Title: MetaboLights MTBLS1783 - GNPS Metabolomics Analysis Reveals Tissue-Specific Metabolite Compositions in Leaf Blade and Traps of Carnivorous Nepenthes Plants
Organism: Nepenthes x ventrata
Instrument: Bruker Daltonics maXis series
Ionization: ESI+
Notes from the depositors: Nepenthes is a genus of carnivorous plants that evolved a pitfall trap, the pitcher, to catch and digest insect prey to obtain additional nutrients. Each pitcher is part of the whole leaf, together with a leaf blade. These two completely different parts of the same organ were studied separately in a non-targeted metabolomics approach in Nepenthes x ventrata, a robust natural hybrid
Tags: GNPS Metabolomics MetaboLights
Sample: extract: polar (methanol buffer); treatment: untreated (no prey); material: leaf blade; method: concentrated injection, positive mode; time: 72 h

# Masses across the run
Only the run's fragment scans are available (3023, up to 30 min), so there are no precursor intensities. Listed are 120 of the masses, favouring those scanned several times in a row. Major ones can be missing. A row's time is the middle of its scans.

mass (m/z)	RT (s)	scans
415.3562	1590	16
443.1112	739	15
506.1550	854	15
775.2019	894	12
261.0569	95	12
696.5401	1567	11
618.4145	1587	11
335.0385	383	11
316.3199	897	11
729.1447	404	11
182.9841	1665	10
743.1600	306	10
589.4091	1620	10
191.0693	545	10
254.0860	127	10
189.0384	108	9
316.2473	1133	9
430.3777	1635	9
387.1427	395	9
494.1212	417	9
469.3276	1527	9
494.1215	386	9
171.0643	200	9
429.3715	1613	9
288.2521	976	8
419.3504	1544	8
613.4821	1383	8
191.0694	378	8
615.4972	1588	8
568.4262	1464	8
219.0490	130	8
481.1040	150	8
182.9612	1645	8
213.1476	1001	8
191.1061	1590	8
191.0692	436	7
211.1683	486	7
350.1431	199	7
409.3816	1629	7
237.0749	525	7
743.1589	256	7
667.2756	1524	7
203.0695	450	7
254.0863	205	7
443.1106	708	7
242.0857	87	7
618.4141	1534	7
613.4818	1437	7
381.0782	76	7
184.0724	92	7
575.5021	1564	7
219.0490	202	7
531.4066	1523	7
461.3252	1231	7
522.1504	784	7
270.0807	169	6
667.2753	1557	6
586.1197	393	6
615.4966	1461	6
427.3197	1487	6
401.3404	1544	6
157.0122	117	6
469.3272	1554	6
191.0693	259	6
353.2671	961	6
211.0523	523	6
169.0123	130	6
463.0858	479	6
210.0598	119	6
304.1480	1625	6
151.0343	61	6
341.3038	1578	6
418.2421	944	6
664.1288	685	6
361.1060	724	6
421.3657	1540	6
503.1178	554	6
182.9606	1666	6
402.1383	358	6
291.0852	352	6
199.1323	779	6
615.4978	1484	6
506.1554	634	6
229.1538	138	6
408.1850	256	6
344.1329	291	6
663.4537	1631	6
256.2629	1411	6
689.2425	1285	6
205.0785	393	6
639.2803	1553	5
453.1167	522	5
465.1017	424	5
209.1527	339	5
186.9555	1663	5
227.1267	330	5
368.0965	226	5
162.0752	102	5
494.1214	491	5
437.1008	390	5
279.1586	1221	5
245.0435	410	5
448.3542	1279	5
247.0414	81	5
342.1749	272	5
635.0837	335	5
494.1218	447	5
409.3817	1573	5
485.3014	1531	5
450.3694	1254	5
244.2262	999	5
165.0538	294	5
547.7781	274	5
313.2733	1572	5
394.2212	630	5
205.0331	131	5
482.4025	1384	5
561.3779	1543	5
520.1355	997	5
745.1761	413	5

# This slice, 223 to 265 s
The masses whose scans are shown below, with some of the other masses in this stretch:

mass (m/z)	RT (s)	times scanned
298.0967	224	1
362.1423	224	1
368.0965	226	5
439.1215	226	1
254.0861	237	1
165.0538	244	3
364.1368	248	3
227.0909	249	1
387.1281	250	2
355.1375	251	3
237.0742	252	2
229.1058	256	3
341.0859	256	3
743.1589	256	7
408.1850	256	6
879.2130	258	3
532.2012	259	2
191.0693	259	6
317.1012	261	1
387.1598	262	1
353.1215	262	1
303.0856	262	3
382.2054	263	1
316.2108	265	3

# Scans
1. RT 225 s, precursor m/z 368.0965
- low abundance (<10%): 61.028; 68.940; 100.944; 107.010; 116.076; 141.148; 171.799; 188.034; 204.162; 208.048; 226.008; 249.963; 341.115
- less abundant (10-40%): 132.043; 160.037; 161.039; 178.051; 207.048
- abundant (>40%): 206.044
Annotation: Likely formula C16H17NO9 ([M+H]+, ion C16H18NO9+). A better scan would help confirm this.
Ranked candidates for C16H17NO9 [M+H]+: Xanthurenate-8-O-glucoside, O=C(O)c1cc(O)c2cccc(OC3OC(CO)C(O)C(O)C3O)c2n1 (0.15) | something else (0.85)
Fragment ions: 61.028 = C2H5O2+ | 188.034 = C10H6NO3+ | 206.044 = C10H8NO4+

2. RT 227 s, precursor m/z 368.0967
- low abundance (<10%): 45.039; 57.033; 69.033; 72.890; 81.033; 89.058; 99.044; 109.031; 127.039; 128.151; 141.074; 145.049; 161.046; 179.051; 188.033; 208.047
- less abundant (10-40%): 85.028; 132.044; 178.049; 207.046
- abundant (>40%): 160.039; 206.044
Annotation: Likely formula C16H17NO9 ([M+H]+, ion C16H18NO9+).
Ranked candidates for C16H17NO9 [M+H]+: Xanthurenate-8-O-glucoside, O=C(O)c1cc(O)c2cccc(OC3OC(CO)C(O)C(O)C3O)c2n1 (0.16) | something else (0.84)
Fragment ions: 69.033 = C4H5O+ | 85.028 = C4H5O2+ | 132.044 = C8H6NO+ | 145.049 = C6H9O4+ | 160.039 = C9H6NO2+ | 178.049 = C9H8NO3+ | 188.033 = C10H6NO3+ | 206.044 = C10H8NO4+

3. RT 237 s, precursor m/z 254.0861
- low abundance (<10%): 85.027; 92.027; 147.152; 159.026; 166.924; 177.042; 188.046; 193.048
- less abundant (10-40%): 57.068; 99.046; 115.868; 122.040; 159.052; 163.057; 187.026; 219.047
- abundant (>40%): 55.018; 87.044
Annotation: Candidate ion formulas, none certain: C8H16NO8+, score 0.09. By mass alone: 87.044 C4H7O2+, 55.018 C3H3O+.

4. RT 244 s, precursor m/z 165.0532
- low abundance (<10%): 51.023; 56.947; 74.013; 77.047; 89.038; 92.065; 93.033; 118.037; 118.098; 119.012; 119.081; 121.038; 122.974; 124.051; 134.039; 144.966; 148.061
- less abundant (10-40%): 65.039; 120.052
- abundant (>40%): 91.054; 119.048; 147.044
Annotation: Composition C9H9O3+; not identified further. Class: Cinnamic acids and derivatives.
Fragment ions: 51.023 = C4H3+ | 65.039 = C5H5+ | 89.038 = C7H5+ loss of C2H4O3 | 91.054 = C7H7+ loss of C2H2O3 | 93.033 = C6H5O+ loss of C3H4O2 | 119.048 = C8H7O+ loss of CH2O2 | 147.044 = C9H7O2+ loss of H2O

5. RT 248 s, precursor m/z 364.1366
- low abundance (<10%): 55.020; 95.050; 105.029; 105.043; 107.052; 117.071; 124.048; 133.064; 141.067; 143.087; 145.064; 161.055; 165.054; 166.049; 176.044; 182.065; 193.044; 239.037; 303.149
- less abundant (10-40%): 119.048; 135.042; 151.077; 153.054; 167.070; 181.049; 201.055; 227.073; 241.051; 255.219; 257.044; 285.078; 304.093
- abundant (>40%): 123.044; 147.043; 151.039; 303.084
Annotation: Best ion formula, uncertain: C18H22NO7+.
Fragment ions: 119.048 = C8H7O+ | 123.044 = C7H7O2+ | 133.064 = C9H9O+ | 145.064 = C10H9O+ | 147.043 = C9H7O2+ | 151.039 = C8H7O3+ | 153.054 = C8H9O3+ | 165.054 = C9H9O3+ | 166.049 = C8H8NO3+ | 167.070 = C9H11O3+ | 181.049 = C9H9O4+ | 182.065 = C5H12NO6+ | 227.073 = C17H9N+• | 303.084 = C16H15O6+ loss of C2H7NO | 304.093 = C16H16O6+•

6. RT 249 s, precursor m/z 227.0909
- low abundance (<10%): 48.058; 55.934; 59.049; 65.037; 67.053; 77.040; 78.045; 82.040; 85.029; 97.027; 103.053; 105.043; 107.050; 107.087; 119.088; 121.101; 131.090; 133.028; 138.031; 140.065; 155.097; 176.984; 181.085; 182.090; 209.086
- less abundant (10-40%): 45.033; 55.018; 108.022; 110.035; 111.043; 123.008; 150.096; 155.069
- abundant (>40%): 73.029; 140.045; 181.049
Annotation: Likely formula C11H14O5 ([M+H]+, ion C11H15O5+).
Ranked candidates for C11H14O5 [M+H]+: COc1cc(C(=O)CCO)cc(OC)c1O (0.38) | something else (0.62)
Fragment ions: 45.033 = C2H5O+ | 55.018 = C3H3O+ | 59.049 = C3H7O+ | 73.029 = C3H5O2+ | 97.027 = C5H5O2+ | 103.053 = C8H7+ | 111.043 = C6H7O2+ | 121.101 = C9H13+ | 133.028 = C8H5O2+ | 155.069 = C8H11O3+ loss of C3H4O2 | 181.049 = C9H9O4+ loss of C2H6O | 181.085 = C10H13O3+ loss of CH2O2

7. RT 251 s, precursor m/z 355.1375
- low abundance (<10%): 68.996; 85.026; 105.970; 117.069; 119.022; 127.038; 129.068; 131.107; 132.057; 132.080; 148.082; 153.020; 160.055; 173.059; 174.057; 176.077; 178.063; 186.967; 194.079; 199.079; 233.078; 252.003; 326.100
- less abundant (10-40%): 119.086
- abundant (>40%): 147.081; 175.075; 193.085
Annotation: Likely formula C17H22O8 ([M+H]+, ion C17H23O8+).
Ranked candidates for C17H22O8 [M+H]+: CC1CC(=O)c2c(O)cccc2C1OC1OC(CO)C(O)C(O)C1O (0.10) | Cc1ccc(OC2OC(CO)C(O)C(O)C2O)c2c1CC(C)OC2=O (in silico) (0.03) | something else (0.87)
Fragment ions: 117.069 = C9H9+ | 119.086 = C9H11+ | 147.081 = C10H11O+ | 175.075 = C11H11O2+ | 193.085 = C11H13O3+

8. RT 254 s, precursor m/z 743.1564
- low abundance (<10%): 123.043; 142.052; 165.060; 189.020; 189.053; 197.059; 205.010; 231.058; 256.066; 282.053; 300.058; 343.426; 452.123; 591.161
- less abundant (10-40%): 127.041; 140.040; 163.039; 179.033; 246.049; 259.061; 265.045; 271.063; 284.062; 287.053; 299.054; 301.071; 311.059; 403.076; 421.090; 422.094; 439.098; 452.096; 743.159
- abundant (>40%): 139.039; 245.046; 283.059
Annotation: Best ion formula, uncertain: C35H35O16S+. A better scan would help confirm this.
Fragment ions: 139.039 = C7H7O3+ | 163.039 = C9H7O3+ | 179.033 = C9H7O4+ | 189.020 = C7H9O4S+ | 197.059 = C13H9O2+ | 271.063 = C12H15O5S+ | 283.059 = C16H11O5+ | 299.054 = C16H11O6+ | 301.071 = C16H13O6+ | 439.098 = C27H19O4S+ | 743.159 = precursor

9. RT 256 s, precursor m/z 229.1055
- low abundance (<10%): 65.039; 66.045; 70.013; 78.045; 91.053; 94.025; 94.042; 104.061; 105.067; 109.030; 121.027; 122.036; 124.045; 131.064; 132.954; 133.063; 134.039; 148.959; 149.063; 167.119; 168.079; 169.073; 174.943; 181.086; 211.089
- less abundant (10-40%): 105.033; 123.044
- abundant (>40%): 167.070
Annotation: Likely formula C11H16O5 ([M+H]+, ion C11H17O5+).
Ranked candidates for C11H16O5 [M+H]+: chlamydospordiol, COc1cc(=O)oc(C(C)C(C)O)c1CO (0.31) | 3-(4-hydroxy-3,5-dimethoxyphenyl)propane-1,2-diol, COc1cc(CC(O)CO)cc(OC)c1O (0.19) | something else (0.50)
Fragment ions: 65.039 = C5H5+ | 91.053 = C7H7+ | 105.033 = C7H5O+ | 123.044 = C7H7O2+ | 167.070 = C9H11O3+ loss of C2H6O2 | 181.086 = C10H13O3+ loss of CH4O2

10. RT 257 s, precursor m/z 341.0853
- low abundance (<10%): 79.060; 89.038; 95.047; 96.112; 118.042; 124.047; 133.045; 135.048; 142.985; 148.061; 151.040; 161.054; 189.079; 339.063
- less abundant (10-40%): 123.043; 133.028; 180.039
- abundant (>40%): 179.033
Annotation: Composition C15H17O9+; not identified further. A better scan would help confirm this.
Ranked candidates for C15H16O9 [M+H]+: Esculin, O=c1ccc2cc(OC3OC(CO)C(O)C(O)C3O)c(O)cc2o1 (0.14) | O=c1ccc2c(O)cc(OC3OC(CO)C(O)C(O)C3O)cc2o1 (0.08) | Daphnin, O=c1ccc2ccc(OC3OC(CO)C(O)C(O)C3O)c(O)c2o1 (0.07) | something else (0.71)
Fragment ions: 123.043 = C7H7O2+ | 133.028 = C8H5O2+ | 179.033 = C9H7O4+

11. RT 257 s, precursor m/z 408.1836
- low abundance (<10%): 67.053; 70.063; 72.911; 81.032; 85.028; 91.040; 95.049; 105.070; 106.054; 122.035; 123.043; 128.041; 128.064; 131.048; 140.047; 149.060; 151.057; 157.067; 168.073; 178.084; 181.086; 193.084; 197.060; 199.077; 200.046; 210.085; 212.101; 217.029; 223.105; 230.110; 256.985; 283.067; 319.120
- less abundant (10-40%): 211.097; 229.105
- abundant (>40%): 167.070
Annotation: Likely formula C17H26O10 ([M+NH4]+, ion C17H30NO10+). A better scan would help confirm this.
Ranked candidates for C17H26O10 [M+NH4]+: Todatriol glucoside, COc1cc(CC(O)COC2OC(CO)C(O)C(O)C2O)cc(O)c1OC (0.17) | COc1cc(CC(O)CO)cc(OC)c1OC1OC(CO)C(O)C(O)C1O (0.13) | something else (0.70)
Fragment ions: 85.028 = C4H5O2+ | 95.049 = C6H7O+ | 123.043 = C7H7O2+ | 167.070 = C9H11O3+ | 211.097 = C11H15O4+

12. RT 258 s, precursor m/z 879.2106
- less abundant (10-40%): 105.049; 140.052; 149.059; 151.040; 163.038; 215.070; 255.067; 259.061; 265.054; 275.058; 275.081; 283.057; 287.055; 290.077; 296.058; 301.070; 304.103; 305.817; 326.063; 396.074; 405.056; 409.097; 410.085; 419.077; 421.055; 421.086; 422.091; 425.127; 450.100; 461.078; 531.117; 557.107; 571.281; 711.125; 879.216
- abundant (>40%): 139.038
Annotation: Best ion formula, uncertain: C43H43O18S+. A better scan would help confirm this.
Fragment ions: 139.038 = C7H7O3+ | 149.059 = C9H9O2+ | 163.038 = C9H7O3+ | 215.070 = C13H11O3+ | 255.067 = C12H15O4S+ | 265.054 = C9H13O9+ | 275.058 = C11H15O6S+ | 283.057 = C20H11S+ | 287.055 = C15H11O6+ | 290.077 = C15H14O6+• | 301.070 = C16H13O6+ | 326.063 = C14H14O9+• | 409.097 = C15H21O13+ | 421.055 = C22H13O9+ | 450.100 = C17H22O14+• | 571.281 = C39H39O4+ | 879.216 = precursor

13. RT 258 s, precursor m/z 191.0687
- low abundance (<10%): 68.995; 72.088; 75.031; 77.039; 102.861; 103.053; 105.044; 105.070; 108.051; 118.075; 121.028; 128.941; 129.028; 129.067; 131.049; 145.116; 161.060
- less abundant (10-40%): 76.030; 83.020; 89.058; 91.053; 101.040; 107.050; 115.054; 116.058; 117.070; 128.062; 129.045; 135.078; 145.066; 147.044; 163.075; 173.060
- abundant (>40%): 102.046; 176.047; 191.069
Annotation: Composition C11H11O3+; not identified further. A better scan would help confirm this.
Fragment ions: 76.030 = C6H4+• | 77.039 = C6H5+ | 102.046 = C8H6+• | 105.070 = C8H9+ loss of C3H2O3 | 107.050 = C7H7O+ loss of C4H4O2 | 115.054 = C9H7+ loss of C2H4O3 | 117.070 = C9H9+ loss of C2H2O3 | 121.028 = C7H5O2+ loss of C4H6O | 128.062 = C10H8+• | 131.049 = C9H7O+ loss of C2H4O2 | 147.044 = C9H7O2+ loss of C2H4O | 161.060 = C10H9O2+ loss of CH2O | 163.075 = C10H11O2+ loss of CO | 173.060 = C11H9O2+ loss of H2O | 191.069 = precursor

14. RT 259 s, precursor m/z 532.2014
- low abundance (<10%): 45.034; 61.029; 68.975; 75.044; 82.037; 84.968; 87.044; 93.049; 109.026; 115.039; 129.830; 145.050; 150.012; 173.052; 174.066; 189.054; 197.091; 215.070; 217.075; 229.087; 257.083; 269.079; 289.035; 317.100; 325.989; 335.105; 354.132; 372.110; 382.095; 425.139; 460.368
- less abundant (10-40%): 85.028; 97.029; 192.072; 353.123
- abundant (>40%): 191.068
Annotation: By mass alone: 87.044 C4H7O2+, 85.028 C4H5O2+.

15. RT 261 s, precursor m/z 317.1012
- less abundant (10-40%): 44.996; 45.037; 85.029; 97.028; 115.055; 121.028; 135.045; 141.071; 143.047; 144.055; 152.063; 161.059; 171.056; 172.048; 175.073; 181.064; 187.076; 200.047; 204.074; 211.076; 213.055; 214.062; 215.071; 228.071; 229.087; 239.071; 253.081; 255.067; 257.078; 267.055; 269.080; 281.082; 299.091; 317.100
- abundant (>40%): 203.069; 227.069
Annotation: Composition C17H17O6+; not identified further. A better scan would help confirm this.

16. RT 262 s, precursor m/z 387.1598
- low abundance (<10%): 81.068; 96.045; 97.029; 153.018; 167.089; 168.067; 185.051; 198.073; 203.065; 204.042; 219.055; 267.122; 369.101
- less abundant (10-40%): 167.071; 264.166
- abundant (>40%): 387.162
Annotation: Composition C16H28NaO9+; not identified further. This ion alone may not settle the call.

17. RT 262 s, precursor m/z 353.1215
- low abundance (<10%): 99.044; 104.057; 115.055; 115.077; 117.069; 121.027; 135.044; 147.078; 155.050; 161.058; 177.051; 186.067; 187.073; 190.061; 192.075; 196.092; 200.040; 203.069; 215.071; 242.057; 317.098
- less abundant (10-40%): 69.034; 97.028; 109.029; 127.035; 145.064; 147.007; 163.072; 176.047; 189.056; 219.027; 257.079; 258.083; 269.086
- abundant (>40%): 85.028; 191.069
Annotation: Likely formula C17H20O8 ([M+H]+, ion C17H21O8+).
Ranked candidates for C17H20O8 [M+H]+: Cc1cc(OC2OC(CO)C(O)C(O)C2O)c2c(O)cccc2c1O (0.04) | Cc1c(OC2OC(CO)C(O)C(O)C2O)cc2c(O)cccc2c1O (0.03) | C=C1C=Cc2cc(OC)c(OC3OC(CO)C(O)C(O)C3O)cc2O1 (0.03) | something else (0.90)
Fragment ions: 69.034 = C4H5O+ | 85.028 = C4H5O2+ | 97.028 = C5H5O2+ | 99.044 = C5H7O2+ | 109.029 = C6H5O2+ | 117.069 = C9H9+ | 135.044 = C8H7O2+ | 145.064 = C10H9O+ | 176.047 = C10H8O3+• | 191.069 = C11H11O3+ | 203.069 = C12H11O3+ | 257.079 = C15H13O4+

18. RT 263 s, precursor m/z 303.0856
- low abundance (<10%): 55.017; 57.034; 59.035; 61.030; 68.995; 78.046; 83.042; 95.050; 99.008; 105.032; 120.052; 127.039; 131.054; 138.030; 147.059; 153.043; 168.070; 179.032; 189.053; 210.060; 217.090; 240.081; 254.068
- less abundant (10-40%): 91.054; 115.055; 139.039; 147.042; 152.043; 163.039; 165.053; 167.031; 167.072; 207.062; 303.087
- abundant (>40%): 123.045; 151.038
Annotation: Likely formula C16H14O6 ([M+H]+, ion C16H15O6+).
Ranked candidates for C16H14O6 [M+H]+: Mopanan-4alpha-ol, Oc1ccc2c(c1)OC1c3ccc(O)c(O)c3COC1C2O (0.23) | Peltogynan-4-alpha-ol, Oc1ccc2c(c1)OC1c3cc(O)c(O)cc3COC1C2O (0.08) | something else (0.69)
Fragment ions: 55.017 = C3H3O+ | 57.034 = C3H5O+ | 91.054 = C7H7+ | 95.050 = C6H7O+ | 99.008 = C4H3O3+ | 123.045 = C7H7O2+ | 127.039 = C6H7O3+ | 139.039 = C7H7O3+ | 151.038 = C8H7O3+ | 163.039 = C9H7O3+ | 303.087 = precursor

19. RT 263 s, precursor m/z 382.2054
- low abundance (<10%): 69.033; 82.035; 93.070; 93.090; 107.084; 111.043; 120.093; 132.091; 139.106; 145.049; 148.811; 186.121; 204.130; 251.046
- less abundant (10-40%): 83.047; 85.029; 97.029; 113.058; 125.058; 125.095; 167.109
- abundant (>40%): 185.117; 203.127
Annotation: Likely formula C16H28O9 ([M+NH4]+, ion C16H32NO9+).
Fragment ions: 69.033 = C4H5O+ | 85.029 = C4H5O2+ | 93.070 = C7H9+ | 107.084 = C8H11+ | 111.043 = C6H7O2+ | 125.095 = C8H13O+ | 145.049 = C6H9O4+ | 185.117 = C10H17O3+ | 203.127 = C10H19O4+

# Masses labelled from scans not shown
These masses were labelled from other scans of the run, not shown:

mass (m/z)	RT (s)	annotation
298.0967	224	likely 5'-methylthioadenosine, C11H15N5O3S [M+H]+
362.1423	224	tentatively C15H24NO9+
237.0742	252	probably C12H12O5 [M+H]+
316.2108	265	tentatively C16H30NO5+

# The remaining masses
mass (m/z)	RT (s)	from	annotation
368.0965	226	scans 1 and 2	probably C16H17NO9 [M+H]+
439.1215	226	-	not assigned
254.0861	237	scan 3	not assigned
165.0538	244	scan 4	C9H9O3+
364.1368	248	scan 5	tentatively C18H22NO7+
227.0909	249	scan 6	probably C11H14O5 [M+H]+
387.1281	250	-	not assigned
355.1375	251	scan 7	probably C17H22O8 [M+H]+
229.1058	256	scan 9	probably C11H16O5 [M+H]+
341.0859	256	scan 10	probably C15H17O9+
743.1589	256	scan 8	tentatively C35H35O16S+
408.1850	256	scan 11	probably C17H26O10 [M+NH4]+
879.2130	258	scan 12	tentatively C43H43O18S+
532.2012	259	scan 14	not assigned
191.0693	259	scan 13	probably C11H11O3+
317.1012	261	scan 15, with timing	probably [M+H-2H2O]+ of the molecule that gives 353.1215 (C17H20O8)
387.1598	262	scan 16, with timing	probably [M+Na]+ of the molecule that gives 382.2054 (C16H28O9)
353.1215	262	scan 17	probably C17H20O8 [M+H]+
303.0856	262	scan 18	probably C16H14O6 [M+H]+
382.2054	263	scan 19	probably C16H28O9 [M+NH4]+

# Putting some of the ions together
- At 262 s, 2 masses probably come from one molecule, C17H20O8: 353.1215 [M+H]+ and 317.1012 [M+H-2H2O]+.
- At 263 s, 2 masses probably come from one molecule, C16H28O9: 382.2054 [M+NH4]+ and 387.1598 [M+Na]+.